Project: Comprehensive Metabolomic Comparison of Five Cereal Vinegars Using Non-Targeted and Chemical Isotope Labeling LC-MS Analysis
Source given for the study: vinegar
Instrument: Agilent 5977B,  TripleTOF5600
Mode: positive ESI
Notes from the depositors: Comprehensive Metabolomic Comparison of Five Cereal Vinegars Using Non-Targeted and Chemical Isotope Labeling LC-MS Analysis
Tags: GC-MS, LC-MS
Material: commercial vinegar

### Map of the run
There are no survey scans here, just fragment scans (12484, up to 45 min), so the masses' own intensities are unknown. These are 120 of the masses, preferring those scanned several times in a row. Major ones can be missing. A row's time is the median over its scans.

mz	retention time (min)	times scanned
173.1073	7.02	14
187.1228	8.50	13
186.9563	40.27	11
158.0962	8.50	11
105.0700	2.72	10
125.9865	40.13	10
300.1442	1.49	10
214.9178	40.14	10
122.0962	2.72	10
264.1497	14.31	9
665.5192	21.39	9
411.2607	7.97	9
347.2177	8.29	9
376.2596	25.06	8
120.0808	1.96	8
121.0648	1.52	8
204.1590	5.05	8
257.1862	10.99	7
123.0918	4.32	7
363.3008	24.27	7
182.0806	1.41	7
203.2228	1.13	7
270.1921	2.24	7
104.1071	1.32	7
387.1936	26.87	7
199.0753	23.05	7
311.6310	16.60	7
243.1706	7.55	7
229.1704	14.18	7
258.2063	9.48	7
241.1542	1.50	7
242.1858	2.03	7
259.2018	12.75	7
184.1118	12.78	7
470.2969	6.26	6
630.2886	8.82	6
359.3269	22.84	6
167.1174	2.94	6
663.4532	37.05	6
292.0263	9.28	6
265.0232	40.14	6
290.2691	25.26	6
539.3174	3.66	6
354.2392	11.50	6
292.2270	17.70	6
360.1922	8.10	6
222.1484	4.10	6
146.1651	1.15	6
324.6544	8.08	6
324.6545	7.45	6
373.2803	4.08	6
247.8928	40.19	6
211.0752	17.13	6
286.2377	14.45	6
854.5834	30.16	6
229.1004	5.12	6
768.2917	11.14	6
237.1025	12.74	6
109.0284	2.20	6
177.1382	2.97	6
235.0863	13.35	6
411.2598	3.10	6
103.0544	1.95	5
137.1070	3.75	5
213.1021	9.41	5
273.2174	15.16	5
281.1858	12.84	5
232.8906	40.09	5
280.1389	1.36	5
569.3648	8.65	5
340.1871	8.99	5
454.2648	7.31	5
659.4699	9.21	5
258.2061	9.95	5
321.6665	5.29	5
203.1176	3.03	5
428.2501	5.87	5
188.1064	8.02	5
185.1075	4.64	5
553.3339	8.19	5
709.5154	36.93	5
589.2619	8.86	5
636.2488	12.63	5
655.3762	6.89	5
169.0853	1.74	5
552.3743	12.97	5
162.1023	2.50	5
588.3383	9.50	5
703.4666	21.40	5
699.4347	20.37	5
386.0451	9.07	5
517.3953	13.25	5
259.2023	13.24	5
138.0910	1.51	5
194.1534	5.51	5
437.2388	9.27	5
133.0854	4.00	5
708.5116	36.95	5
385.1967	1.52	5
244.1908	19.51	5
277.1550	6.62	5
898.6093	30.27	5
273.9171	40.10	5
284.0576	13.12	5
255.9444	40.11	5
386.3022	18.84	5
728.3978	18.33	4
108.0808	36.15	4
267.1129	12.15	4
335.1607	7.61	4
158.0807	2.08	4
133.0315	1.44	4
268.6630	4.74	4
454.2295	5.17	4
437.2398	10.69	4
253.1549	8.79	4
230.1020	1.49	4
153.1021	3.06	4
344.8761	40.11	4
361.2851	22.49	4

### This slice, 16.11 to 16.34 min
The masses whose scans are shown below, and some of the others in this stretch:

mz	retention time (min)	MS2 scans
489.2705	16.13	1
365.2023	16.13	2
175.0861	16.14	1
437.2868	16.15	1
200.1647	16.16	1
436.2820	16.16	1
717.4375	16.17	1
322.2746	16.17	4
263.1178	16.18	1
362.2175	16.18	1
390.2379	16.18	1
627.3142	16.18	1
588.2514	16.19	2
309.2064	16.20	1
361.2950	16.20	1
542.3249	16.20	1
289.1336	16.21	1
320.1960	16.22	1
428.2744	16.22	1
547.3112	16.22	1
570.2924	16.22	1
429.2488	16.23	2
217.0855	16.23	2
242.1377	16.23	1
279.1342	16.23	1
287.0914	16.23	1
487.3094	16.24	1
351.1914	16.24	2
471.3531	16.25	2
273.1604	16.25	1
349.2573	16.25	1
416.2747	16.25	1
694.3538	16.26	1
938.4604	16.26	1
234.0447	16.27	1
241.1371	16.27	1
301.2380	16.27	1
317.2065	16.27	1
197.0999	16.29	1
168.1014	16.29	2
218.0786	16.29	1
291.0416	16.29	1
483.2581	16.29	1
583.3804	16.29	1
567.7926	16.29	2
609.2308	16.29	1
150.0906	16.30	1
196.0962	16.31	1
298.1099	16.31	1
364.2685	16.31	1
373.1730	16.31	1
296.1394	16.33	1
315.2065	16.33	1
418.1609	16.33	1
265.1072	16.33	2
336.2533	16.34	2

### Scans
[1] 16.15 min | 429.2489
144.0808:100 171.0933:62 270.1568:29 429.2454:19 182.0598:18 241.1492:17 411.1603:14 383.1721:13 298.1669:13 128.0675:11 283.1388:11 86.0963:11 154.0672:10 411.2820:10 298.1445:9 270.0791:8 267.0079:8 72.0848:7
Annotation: By mass alone: 144.0808 C10H10N+, 86.0963 C5H12N+.

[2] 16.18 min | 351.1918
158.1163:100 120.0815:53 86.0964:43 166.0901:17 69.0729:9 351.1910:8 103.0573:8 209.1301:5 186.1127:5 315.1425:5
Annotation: Tentative composition C18H27N2O5+. This ion alone may not settle the call.

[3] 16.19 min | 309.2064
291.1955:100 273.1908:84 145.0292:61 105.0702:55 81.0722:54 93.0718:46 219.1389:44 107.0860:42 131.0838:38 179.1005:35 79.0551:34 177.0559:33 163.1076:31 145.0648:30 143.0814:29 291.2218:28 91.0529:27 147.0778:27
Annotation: Losses from the precursor: H2O to 291.1955. By mass alone: 107.0860 C8H11+, 105.0702 C8H9+, 79.0551 C6H7+.

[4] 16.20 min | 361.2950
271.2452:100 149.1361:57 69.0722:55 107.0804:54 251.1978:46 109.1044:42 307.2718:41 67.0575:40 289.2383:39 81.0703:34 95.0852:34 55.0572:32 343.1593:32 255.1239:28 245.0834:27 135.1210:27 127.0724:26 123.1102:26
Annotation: By mass alone: 107.0804 C3H11N2O2+, 95.0852 C7H11+, 81.0703 C6H9+.

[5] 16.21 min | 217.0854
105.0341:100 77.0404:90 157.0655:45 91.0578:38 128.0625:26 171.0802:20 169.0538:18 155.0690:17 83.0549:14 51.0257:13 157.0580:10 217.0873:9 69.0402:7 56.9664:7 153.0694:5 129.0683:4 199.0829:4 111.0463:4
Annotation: Ion C13H13O3+, likely [M+H]+ of C13H12O3; structure open. This scan alone may not settle the call. Estimated probability 0.77.
Peaks:
217.0873 = C13H13O3+ (precursor)
171.0802 = C12H11O+ loss of CH2O2
157.0655 = C11H9O+ loss of C2H4O2
153.0694 = C12H9+ loss of CH2O2 + H2O
128.0625 = C10H8+•
105.0341 = C7H5O+

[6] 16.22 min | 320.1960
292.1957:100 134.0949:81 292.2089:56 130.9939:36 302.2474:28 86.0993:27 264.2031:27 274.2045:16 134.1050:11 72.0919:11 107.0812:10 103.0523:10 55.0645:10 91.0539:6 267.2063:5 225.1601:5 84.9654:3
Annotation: Tentative composition C17H26N3O3+. This scan alone may not settle the call. Much of the strong signal is not assigned to this ion.

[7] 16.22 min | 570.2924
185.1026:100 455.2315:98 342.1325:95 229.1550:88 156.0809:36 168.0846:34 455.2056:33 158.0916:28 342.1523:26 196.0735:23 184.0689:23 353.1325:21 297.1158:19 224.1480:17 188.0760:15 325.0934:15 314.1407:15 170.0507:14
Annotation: Ion C29H40N5O7+, likely [M+H]+ of C29H39N5O7; structure open. This scan alone may not settle the call. Estimated probability 0.78.
Peaks:
353.1325 = C16H21N2O7+
342.1325 = C19H20NO5+
325.0934 = C16H13N4O4+
314.1407 = C18H20NO4+
229.1550 = C11H21N2O3+
185.1026 = C7H13N4O2+
158.0916 = C6H12N3O2+
156.0809 = C11H10N+

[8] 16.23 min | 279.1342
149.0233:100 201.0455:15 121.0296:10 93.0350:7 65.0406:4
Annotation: Tentative composition C14H19N2O4+. Estimated probability 0.61.
Peaks:
149.0233 = C8H5O3+
121.0296 = C7H5O2+

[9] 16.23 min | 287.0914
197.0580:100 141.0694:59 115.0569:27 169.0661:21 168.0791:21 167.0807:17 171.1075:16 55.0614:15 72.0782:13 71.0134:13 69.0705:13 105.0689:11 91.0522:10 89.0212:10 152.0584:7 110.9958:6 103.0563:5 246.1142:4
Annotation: Composition C16H15O5+; not identified further.

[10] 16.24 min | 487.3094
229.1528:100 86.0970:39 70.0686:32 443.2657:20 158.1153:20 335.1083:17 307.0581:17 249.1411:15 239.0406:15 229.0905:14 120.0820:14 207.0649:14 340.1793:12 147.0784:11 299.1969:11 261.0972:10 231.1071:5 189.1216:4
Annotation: By mass alone: 120.0820 C8H10N+, 86.0970 C5H12N+. Commonly read as 86.0970 (leucine or isoleucine immonium), though other structures fit.

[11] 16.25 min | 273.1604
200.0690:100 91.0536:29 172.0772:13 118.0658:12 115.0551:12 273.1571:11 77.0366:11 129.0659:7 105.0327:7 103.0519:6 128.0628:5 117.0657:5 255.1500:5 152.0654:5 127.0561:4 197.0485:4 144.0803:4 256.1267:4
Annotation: By mass alone: 118.0658 C8H8N+, 115.0551 C9H7+.

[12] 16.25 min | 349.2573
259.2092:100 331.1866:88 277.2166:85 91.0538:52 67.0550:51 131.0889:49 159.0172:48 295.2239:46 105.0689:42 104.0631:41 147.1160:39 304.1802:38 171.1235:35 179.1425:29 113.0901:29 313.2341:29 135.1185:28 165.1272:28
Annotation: By mass alone: 91.0538 C7H7+, 67.0550 C5H7+. Commonly read as 91.0538 (benzyl or tropylium), though other structures fit.

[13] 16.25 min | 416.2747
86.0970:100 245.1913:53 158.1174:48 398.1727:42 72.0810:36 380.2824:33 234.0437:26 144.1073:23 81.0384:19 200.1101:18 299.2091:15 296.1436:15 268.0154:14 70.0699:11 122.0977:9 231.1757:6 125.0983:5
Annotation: By mass alone: 86.0970 C5H12N+, 72.0810 C4H10N+. Commonly read as 86.0970 (leucine or isoleucine immonium), though other structures fit.

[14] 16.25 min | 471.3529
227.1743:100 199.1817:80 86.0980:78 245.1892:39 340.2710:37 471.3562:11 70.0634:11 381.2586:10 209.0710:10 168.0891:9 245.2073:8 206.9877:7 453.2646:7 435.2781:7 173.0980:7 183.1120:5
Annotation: Ion C24H47N4O5+, likely [M+H]+ of C24H46N4O5; structure open. Estimated probability 0.95.
Peaks:
471.3562 = C24H47N4O5+ (precursor)
245.1892 = C17H25O+
227.1743 = C12H23N2O2+
209.0710 = C13H9N2O+
199.1817 = C11H23N2O+
183.1120 = C9H15N2O2+

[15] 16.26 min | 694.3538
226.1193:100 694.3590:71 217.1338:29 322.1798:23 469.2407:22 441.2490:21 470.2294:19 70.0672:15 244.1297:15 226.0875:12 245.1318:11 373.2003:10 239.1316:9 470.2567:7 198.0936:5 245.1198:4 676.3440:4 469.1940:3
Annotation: Candidate ion formulas, none certain: C34H52N3O12+ 0.10.

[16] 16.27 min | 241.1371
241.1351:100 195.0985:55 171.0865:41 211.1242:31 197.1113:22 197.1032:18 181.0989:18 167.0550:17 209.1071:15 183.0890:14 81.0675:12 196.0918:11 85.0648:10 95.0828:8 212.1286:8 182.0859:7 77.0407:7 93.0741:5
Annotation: No annotation.

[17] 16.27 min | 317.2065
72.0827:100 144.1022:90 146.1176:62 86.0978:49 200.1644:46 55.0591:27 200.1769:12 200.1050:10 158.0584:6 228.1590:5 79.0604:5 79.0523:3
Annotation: Ion C15H29N2O5+, likely [M+H]+ of C15H28N2O5; structure open. Estimated probability 0.98.
Peaks:
228.1590 = C12H22NO3+ loss of C3H7NO2
200.1644 = C11H22NO2+
146.1176 = C7H16NO2+
144.1022 = C7H14NO2+

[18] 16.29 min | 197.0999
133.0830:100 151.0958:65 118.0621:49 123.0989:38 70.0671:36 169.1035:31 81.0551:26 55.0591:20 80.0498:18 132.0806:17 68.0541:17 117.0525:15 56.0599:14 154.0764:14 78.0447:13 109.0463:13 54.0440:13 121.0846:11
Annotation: Composition C10H14NO3+; not identified further. What was isolated is the M+1 isotope of that ion.

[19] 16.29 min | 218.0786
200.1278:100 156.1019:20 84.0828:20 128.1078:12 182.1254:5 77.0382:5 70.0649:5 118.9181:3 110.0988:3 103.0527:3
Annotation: Composition C10H13NNaO3+; not identified further. This ion alone may not settle the call. Much of the strong signal is not assigned to this ion.

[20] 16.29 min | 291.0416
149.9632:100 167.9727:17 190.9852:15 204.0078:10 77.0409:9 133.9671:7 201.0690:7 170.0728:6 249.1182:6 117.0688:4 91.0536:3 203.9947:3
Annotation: Likely inorganic or metal-containing ion. Estimated probability 0.80.

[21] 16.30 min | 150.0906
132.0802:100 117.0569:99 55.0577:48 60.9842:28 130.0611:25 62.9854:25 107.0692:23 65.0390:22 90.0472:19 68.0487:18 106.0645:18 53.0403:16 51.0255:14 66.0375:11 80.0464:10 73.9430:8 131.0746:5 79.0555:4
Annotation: Ion C9H12NO+, likely [M+H]+ of C9H11NO; structure open. This scan alone may not settle the call. Estimated probability 0.79.
Peaks:
132.0802 = C9H10N+ loss of H2O
117.0569 = C8H7N+•
106.0645 = C7H8N+ loss of C2H4O
90.0472 = C7H6+•
68.0487 = C4H6N+ loss of C5H6O
65.0390 = C5H5+ loss of C4H7NO

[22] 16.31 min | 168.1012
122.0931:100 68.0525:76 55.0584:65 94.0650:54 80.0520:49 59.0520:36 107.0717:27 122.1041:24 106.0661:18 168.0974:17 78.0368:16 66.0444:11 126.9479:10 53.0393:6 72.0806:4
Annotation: Tentative composition C9H14NO2+. This ion alone may not settle the call. Much of the strong signal is not assigned to this ion.

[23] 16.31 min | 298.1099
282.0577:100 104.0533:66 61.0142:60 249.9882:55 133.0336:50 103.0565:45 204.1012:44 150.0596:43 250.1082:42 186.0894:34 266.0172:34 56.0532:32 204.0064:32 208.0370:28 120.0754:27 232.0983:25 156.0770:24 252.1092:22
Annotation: Ion C14H20NO4S+, likely [M+H]+ of C14H19NO4S; structure open. Much of the strong signal is not assigned to this ion.

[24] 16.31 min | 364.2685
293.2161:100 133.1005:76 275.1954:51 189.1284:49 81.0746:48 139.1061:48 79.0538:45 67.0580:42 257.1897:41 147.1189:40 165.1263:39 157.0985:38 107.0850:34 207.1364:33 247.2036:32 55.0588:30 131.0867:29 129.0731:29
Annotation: Tentative composition C18H38NO6+. Much of the strong signal is not assigned to this ion.

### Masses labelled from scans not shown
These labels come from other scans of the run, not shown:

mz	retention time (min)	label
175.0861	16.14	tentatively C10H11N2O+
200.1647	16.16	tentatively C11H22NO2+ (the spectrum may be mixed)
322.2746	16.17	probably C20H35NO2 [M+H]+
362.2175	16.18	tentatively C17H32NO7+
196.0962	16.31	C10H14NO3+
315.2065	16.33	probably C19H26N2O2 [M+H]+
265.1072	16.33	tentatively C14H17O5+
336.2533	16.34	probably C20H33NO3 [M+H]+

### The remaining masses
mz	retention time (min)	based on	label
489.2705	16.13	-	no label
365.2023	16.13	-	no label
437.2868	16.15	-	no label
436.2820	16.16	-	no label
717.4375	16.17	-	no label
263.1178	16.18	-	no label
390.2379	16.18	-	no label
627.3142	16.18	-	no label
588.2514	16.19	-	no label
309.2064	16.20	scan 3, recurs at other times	no label (perhaps background, or a peak's tail)
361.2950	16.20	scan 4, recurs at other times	no label (perhaps background, or a peak's tail)
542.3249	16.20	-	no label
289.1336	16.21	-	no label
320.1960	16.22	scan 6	tentatively C17H26N3O3+ (the spectrum may be mixed)
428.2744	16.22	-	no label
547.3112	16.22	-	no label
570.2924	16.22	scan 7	probably C29H39N5O7 [M+H]+
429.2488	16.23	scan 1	no label
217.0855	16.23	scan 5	probably C13H12O3 [M+H]+
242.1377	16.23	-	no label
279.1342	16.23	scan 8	tentatively C14H19N2O4+
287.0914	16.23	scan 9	probably C16H15O5+
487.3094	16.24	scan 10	no label
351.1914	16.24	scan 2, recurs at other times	tentatively C18H27N2O5+ (perhaps background, or a peak's tail)
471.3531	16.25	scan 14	probably C24H46N4O5 [M+H]+
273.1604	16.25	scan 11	no label
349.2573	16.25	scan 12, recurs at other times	no label (perhaps background, or a peak's tail)
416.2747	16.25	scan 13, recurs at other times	no label (perhaps background, or a peak's tail)
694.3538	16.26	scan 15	no label
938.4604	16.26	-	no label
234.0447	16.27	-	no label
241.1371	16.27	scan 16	no label
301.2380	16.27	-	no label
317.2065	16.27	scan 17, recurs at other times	probably C15H28N2O5 [M+H]+ (perhaps background, or a peak's tail)
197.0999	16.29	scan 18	perhaps an isotope peak of C10H14NO3+
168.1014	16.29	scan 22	tentatively C9H14NO2+ (the spectrum may be mixed)
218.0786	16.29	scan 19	probably C10H13NNaO3+ (the spectrum may be mixed)
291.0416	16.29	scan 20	probably an inorganic or metal-containing ion
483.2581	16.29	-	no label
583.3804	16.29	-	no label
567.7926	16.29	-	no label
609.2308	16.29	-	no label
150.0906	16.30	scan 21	probably C9H11NO [M+H]+
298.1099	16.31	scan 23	probably C14H19NO4S [M+H]+ (the spectrum may be mixed)
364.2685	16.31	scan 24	tentatively C18H38NO6+ (the spectrum may be mixed)
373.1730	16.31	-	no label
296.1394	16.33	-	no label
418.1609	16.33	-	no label